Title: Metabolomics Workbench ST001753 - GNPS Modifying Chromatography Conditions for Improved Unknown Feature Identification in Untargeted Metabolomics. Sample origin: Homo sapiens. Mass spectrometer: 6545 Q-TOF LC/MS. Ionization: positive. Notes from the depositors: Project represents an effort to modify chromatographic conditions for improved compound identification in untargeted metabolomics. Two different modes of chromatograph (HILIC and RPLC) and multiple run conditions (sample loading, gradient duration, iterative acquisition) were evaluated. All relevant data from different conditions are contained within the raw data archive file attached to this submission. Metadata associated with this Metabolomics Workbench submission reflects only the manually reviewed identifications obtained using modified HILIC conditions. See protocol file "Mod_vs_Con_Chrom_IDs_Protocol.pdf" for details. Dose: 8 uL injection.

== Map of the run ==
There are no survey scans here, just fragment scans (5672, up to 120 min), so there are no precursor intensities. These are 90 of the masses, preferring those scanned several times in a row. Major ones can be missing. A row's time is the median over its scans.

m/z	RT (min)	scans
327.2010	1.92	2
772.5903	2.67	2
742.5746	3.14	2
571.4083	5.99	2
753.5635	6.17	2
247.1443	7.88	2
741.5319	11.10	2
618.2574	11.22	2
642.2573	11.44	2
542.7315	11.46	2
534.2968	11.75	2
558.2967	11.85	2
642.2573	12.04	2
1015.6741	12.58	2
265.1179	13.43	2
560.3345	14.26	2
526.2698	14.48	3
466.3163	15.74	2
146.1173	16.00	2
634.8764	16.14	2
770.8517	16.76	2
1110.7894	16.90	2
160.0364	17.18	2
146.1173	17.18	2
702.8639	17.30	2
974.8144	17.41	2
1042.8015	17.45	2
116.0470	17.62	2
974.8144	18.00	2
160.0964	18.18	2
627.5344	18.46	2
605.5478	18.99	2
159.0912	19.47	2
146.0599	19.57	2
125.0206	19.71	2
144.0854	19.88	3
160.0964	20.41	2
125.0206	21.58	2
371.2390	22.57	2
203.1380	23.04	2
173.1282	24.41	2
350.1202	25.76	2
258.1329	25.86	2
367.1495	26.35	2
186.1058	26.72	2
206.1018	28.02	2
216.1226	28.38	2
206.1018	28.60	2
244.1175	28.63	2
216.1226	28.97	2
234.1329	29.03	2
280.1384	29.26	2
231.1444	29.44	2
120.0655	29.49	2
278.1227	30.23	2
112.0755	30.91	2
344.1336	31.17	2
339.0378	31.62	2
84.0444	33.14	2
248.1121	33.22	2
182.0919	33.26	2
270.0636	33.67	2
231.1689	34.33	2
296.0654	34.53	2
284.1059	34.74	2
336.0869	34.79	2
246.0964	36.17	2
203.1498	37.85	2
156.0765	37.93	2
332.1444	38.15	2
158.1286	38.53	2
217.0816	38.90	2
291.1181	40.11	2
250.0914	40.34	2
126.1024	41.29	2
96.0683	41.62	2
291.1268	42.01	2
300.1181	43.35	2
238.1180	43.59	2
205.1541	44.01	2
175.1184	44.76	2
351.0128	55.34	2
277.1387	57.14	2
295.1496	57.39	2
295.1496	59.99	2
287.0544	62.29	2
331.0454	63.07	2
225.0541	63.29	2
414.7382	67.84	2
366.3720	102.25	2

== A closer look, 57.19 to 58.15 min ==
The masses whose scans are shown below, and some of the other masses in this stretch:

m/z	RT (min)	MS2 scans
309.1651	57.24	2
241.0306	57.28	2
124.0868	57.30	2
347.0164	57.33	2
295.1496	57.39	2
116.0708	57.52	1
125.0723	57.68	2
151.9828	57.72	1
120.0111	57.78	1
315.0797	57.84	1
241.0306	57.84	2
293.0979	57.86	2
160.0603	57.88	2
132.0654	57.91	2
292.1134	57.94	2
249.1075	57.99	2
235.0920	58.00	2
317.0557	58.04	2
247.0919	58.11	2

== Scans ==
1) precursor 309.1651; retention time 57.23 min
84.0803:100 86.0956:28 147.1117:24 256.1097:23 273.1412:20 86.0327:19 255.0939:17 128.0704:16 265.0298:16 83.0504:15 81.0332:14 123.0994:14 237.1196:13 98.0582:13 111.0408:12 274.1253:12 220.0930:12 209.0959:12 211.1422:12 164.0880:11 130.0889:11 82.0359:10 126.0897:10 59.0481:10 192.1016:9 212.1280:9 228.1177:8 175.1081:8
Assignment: Best ion formula, uncertain: C12H25N2O7+. Class: Carboxylic acids and derivatives.
Assigned peaks: 59.0481: C3H7O+; 81.0332: C5H5O+; 84.0803: C5H10N+; 86.0956: C5H12N+; 128.0704: C6H10NO2+ (C6H15NO5 lost); 147.1117: C6H15N2O2+ (C6H10O5 lost); 175.1081: C7H15N2O3+ (C5H10O4 lost); 192.1016: C11H14NO2+; 212.1280: C11H18NO3+
Candidates for C12H24N2O7 [M+H]+, with the chance of each: fructosyl-lysine, NC(CCCCNCC(=O)C(O)C(O)C(O)CO)C(=O)O: 0.35; NCCCCC(NCC1(O)OCC(O)C(O)C1O)C(=O)O: 0.12; e-Fructoselysine, NC(CCCCNCC1(O)OC(CO)C(O)C1O)C(=O)O: 0.04; none of these: 0.49

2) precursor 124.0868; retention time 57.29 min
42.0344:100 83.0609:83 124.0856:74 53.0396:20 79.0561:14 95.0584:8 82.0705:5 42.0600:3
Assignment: Ion formula C6H10N3+; adduct and structure open.
Assigned peaks: 42.0344: C2H4N+ (C4H6N2 lost); 83.0609: C4H7N2+ (C2H3N lost); 124.0856: precursor

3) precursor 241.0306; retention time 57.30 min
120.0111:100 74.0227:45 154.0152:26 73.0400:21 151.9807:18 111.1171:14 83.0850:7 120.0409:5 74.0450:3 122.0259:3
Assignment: [M+H]+ of C6H12N2O4S2, probably Cystine, NC(CSSCC(N)C(=O)O)C(=O)O. Class: Carboxylic acids and derivatives.
Assigned peaks: 73.0400: C2H5N2O+ (C4H8O3S2 lost); 74.0227: C2H4NO2+ (C4H9NO2S2 lost); 83.0850: C6H11+ (H2N2O4S2 lost); 120.0111: C3H6NO2S+ (C3H7NO2S lost)
Candidates for C6H12N2O4S2 [M+H]+, with the chance of each: Cystine, NC(CSSCC(N)C(=O)O)C(=O)O: 0.89; none of these: 0.11

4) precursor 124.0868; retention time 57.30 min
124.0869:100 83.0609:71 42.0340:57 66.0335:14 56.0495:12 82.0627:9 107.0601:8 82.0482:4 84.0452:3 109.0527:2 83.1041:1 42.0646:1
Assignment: Ion formula C6H10N3+; adduct and structure open.
Assigned peaks: 42.0340: C2H4N+ (C4H6N2 lost); 56.0495: C3H6N+ (C3H4N2 lost); 66.0335: C4H4N+ (C2H6N2 lost); 83.0609: C4H7N2+ (C2H3N lost); 107.0601: C6H7N2+ (NH3 lost); 124.0869: precursor

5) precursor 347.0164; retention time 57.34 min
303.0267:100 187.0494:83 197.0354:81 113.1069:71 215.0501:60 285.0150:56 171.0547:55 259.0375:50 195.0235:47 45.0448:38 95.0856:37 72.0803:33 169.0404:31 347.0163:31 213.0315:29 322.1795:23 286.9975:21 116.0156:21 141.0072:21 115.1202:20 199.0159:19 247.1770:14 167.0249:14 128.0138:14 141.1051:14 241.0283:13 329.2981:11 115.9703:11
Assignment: Mass differences fit CO2 to 303.0267. Fragments with one fitting formula: 113.1069 C6H13N2+, 95.0856 C7H11+, 72.0803 C4H10N+.

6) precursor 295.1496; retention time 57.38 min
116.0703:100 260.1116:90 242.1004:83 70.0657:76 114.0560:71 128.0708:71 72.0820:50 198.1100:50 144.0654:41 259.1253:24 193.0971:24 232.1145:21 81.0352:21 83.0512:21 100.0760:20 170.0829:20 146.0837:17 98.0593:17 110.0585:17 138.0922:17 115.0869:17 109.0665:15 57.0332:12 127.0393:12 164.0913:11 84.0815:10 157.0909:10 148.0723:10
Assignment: Ion C11H23N2O7+, likely [M+H]+ of C11H22N2O7; structure open. Class: Carboxylic acids and derivatives.
Assigned peaks: 57.0332: C3H5O+; 70.0657: C4H8N+; 84.0815: C5H10N+; 98.0593: C5H8NO+ (C6H15NO6 lost); 100.0760: C5H10NO+ (C6H13NO6 lost); 115.0869: C5H11N2O+ (C6H12O6 lost); 116.0703: C5H10NO2+ (C6H13NO5 lost); 127.0393: C6H7O3+; 128.0708: C6H10NO2+ (C5H13NO5 lost); 138.0922: C8H12NO+; 144.0654: C6H10NO3+ (C5H13NO4 lost); 146.0837: C9H10N2+•; 164.0913: C6H14NO4+ (C5H9NO3 lost); 193.0971: C10H13N2O2+; 260.1116: C11H18NO6+ (H2O + NH3 lost)
Candidates for C11H22N2O7 [M+H]+, with the chance of each: NCCCC(NCC(=O)C(O)C(O)C(O)CO)C(=O)O: 0.18; NC(CCCNCC(=O)C(O)C(O)C(O)CO)C(=O)O (in silico): 0.08; none of these: 0.74

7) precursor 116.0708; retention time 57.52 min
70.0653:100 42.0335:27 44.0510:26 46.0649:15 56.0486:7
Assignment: Ion C5H10NO2+, likely [M+H]+ of C5H9NO2; structure open.
Assigned peaks: 42.0335: C2H4N+ (C3H6O2 lost); 46.0649: C2H8N+ (C3H2O2 lost); 56.0486: C3H6N+ (C2H4O2 lost); 70.0653: C4H8N+ (CH2O2 lost)
Candidates for C5H9NO2 [M+H]+, with the chance of each: Proline, O=C(O)C1CCCN1: 0.30; none of these: 0.70

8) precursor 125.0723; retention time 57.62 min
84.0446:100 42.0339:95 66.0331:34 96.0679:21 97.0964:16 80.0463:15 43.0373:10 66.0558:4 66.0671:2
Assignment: Ion formula C6H9N2O+; adduct and structure open.
Assigned peaks: 42.0339: C2H4N+ (C4H5NO lost); 66.0331: C4H4N+ (C2H5NO lost); 84.0446: C4H6NO+ (C2H3N lost)

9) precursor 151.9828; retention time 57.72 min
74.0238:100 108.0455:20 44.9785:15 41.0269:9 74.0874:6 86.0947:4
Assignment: Ranked ion formulas (unconfirmed): C3H6NO2S2+, score 0.68. Assuming C3H6NO2S2+: peaks explained: 74.0238 C2H4NO2+, 44.9785 CHS+.

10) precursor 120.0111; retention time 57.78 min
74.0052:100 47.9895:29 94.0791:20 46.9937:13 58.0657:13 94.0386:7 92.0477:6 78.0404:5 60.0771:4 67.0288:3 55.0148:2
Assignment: Ion C3H6NO2S+, likely [M+H]+ of C3H5NO2S; structure open.
Assigned peaks: 74.0052: C2H4NS+ (CH2O2 lost)
Candidates for C3H5NO2S [M+H]+, with the chance of each: 2-(methylamino)-2-sulfanylideneacetic acid, CNC(=S)C(=O)O: 0.12; none of these: 0.88

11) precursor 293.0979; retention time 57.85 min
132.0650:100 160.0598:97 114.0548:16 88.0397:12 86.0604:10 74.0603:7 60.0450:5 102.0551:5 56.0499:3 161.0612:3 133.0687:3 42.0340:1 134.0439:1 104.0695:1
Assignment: Putatively EDTA (C10H16N2O8, [M+H]+): O=C(O)CN(CCN(CC(=O)O)CC(=O)O)CC(=O)O. Class: Carboxylic acids and derivatives.
Assigned peaks: 56.0499: C3H6N+; 60.0450: C2H6NO+; 74.0603: C3H8NO+; 86.0604: C4H8NO+; 88.0397: C3H6NO2+; 102.0551: C4H8NO2+ (C6H9NO6 lost); 104.0695: C4H10NO2+ (C6H7NO6 lost); 114.0548: C5H8NO2+ (C5H9NO6 lost); 132.0650: C5H10NO3+ (C5H7NO5 lost); 134.0439: C4H8NO4+ from *N(CC(=O)O)CC(=O)O; 160.0598: C6H10NO4+ from *CCN(CC(=O)O)CC(=O)O

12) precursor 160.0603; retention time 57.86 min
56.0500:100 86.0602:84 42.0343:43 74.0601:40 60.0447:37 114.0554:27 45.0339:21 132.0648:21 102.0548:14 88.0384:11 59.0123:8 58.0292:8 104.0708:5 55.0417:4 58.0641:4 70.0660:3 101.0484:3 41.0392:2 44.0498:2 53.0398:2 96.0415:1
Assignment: Ion formula C6H10NO4+; adduct and structure open. Class: Carboxylic acids and derivatives.
Assigned peaks: 42.0343: C2H4N+ (C4H6O4 lost); 45.0339: C2H5O+ (C4H5NO3 lost); 56.0500: C3H6N+ (C3H4O4 lost); 58.0292: C2H4NO+ (C4H6O3 lost); 59.0123: C2H3O2+ (C4H7NO2 lost); 60.0447: C2H6NO+ (C4H4O3 lost); 74.0601: C3H8NO+ (C3H2O3 lost); 86.0602: C4H8NO+ (C2H2O3 lost); 88.0384: C3H6NO2+ (C3H4O2 lost); 102.0548: C4H8NO2+ (C2H2O2 lost); 104.0708: C4H10NO2+ (C2O2 lost); 114.0554: C5H8NO2+ (CH2O2 lost); 132.0648: C5H10NO3+ (CO lost)

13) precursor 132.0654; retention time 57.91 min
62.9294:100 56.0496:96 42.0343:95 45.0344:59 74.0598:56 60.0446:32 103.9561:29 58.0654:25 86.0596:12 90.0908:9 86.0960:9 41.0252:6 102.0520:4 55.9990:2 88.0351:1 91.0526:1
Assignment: Ion C5H10NO3+, likely [M+H]+ of C5H9NO3; structure open.
Assigned peaks: 42.0343: C2H4N+ (C3H6O3 lost); 45.0344: C2H5O+ (C3H5NO2 lost); 56.0496: C3H6N+ (C2H4O3 lost); 58.0654: C3H8N+ (C2H2O3 lost); 60.0446: C2H6NO+ (C3H4O2 lost); 74.0598: C3H8NO+ (C2H2O2 lost); 86.0596: C4H8NO+ (CH2O2 lost)

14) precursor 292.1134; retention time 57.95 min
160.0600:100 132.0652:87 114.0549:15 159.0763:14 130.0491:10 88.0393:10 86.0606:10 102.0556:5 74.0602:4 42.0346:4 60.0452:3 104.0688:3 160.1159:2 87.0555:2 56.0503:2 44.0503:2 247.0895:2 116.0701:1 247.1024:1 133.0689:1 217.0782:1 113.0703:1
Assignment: [M+H]+ of C10H17N3O7; best candidate, uncertain: NC(=O)CN(CCN(CC(=O)O)CC(=O)O)CC(=O)O. Class: Carboxylic acids and derivatives.
Assigned peaks: 86.0606: C4H8NO+; 88.0393: C3H6NO2+; 102.0556: C4H8NO2+ (C6H10N2O5 lost); 114.0549: C5H8NO2+ (C5H10N2O5 lost); 130.0491: C5H8NO3+ (C5H10N2O4 lost); 132.0652: C5H10NO3+ (C5H8N2O4 lost); 159.0763: C6H11N2O3+ (C4H7NO4 lost); 160.0600: C6H10NO4+ (C4H8N2O3 lost)
Candidates for C10H17N3O7 [M+H]+, with the chance of each: NC(=O)CN(CCN(CC(=O)O)CC(=O)O)CC(=O)O: 0.69; none of these: 0.31

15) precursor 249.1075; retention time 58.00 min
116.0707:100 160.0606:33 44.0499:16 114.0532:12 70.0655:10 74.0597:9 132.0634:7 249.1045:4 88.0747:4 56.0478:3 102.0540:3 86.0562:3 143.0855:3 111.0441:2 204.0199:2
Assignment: [M+H]+ of C9H16N2O6; a weak lead is 2-[2-[bis(carboxymethyl)amino]ethyl-methylamino]acetic acid, CN(CCN(CC(=O)O)CC(=O)O)CC(=O)O or something close to it.
Assigned peaks: 44.0499: C2H6N+; 70.0655: C4H8N+ (C5H9NO6 lost); 74.0597: C3H8NO+ (C6H9NO5 lost); 116.0707: C5H10NO2+ (C4H7NO4 lost); 160.0606: C6H10NO4+ (C3H7NO2 lost)
Candidates for C9H16N2O6 [M+H]+, with the chance of each: 2-[2-[bis(carboxymethyl)amino]ethyl-methylamino]acetic acid, CN(CCN(CC(=O)O)CC(=O)O)CC(=O)O: 0.30; CC(NCCN(CC(=O)O)CC(=O)O)C(=O)O (in silico): 0.06; none of these: 0.64

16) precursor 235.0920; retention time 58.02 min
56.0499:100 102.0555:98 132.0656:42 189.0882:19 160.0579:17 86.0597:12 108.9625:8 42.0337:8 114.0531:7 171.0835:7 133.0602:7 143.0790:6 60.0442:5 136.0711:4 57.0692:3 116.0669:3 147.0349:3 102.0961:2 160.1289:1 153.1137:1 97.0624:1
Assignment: [M+H]+ of C8H14N2O6; best candidate, uncertain: Ethylenediaminetriacetic acid, O=C(O)CNCCN(CC(=O)O)CC(=O)O. Class: Carboxylic acids and derivatives.
Assigned peaks: 42.0337: C2H4N+ (C6H11NO6 lost); 56.0499: C3H6N+ (C5H9NO6 lost); 60.0442: C2H6NO+ (C6H9NO5 lost); 86.0597: C4H8NO+ (C4H7NO5 lost); 102.0555: C4H8NO2+ (C4H7NO4 lost); 132.0656: C5H10NO3+ (C3H5NO3 lost); 133.0602: C4H9N2O3+ (C4H6O3 lost)
Candidates for C8H14N2O6 [M+H]+, with the chance of each: Ethylenediaminetriacetic acid, O=C(O)CNCCN(CC(=O)O)CC(=O)O: 0.69; none of these: 0.31

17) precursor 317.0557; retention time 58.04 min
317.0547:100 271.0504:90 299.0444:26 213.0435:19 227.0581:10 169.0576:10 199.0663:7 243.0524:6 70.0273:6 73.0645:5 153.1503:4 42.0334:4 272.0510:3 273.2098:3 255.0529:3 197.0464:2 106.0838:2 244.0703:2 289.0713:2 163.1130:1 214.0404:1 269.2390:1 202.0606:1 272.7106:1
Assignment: Mass differences fit H2O to 299.0444, CH2O2 to 271.0504. Ranked ion formulas (unconfirmed): C13H14N2NaO4S+, score 0.13; C10H13N4O6S+, score 0.10.

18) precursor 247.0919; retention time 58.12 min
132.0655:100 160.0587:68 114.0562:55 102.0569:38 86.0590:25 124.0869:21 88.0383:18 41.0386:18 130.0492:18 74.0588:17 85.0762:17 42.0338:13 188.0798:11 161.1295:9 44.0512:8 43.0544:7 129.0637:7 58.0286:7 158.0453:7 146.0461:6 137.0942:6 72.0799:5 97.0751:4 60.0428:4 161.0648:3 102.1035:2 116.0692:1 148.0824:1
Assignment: Ion C9H15N2O6+, likely [M+H]+ of C9H14N2O6; structure open.
Assigned peaks: 41.0386: C3H5+; 42.0338: C2H4N+; 43.0544: C3H7+; 58.0286: C2H4NO+ (C7H11NO5 lost); 72.0799: C4H10N+ (C5H5NO6 lost); 85.0762: C4H9N2+ (C5H6O6 lost); 86.0590: C4H8NO+ (C5H7NO5 lost); 88.0383: C3H6NO2+ (C6H9NO4 lost); 130.0492: C5H8NO3+ (C4H7NO3 lost); 132.0655: C5H10NO3+ (C4H5NO3 lost); 158.0453: C6H8NO4+ (C3H7NO2 lost)
Candidates, with the chance of each: O=C(O)CN(CO)CCN(CC(=O)O)CC(=O)O as [M+H-H2O]+: 0.17; O=C(O)CN(CCN1COC(=O)C1)CC(=O)O as [M+H]+ (in silico): 0.11; C=[N+](CCN(CC(=O)O)CC(=O)O)CC(=O)O as [M]+: 0.04; none of these: 0.68

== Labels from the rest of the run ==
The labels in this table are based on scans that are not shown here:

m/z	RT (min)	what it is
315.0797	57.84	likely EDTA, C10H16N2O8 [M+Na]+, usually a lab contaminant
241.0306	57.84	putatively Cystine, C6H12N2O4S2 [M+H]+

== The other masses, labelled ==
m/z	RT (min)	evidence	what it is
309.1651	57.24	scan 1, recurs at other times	tentatively C12H25N2O7+ (perhaps background, or a peak's tail)
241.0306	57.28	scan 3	likely Cystine, C6H12N2O4S2 [M+H]+
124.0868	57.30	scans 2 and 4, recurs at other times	C6H10N3+ (perhaps background, or a peak's tail)
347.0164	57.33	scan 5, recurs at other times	unknown (perhaps background, or a peak's tail)
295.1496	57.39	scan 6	probably C11H22N2O7 [M+H]+
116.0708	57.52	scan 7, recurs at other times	probably C5H9NO2 [M+H]+ (perhaps background, or a peak's tail)
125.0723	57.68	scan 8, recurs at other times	C6H9N2O+ (perhaps background, or a peak's tail)
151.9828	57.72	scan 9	unknown
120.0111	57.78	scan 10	probably C3H5NO2S [M+H]+
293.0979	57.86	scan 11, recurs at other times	putatively EDTA, C10H16N2O8 [M+H]+, usually a lab contaminant (perhaps background, or a peak's tail)
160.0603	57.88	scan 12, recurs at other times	C6H10NO4+ (perhaps background, or a peak's tail)
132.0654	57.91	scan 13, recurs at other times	probably C5H9NO3 [M+H]+ (perhaps background, or a peak's tail)
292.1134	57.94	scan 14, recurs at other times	tentatively NC(=O)CN(CCN(CC(=O)O)CC(=O)O)CC(=O)O, C10H17N3O7 [M+H]+, usually a lab contaminant (perhaps background, or a peak's tail)
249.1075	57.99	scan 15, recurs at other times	tentatively 2-[2-[bis(carboxymethyl)amino]ethyl-methylamino]acetic acid or an isomer, C9H16N2O6 [M+H]+, usually a lab contaminant (perhaps background, or a peak's tail)
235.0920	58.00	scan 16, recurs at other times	tentatively Ethylenediaminetriacetic acid, C8H14N2O6 [M+H]+ (perhaps background, or a peak's tail)
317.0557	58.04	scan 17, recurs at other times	unknown (perhaps background, or a peak's tail)
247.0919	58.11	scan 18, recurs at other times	probably C9H14N2O6 [M+H]+ (perhaps background, or a peak's tail)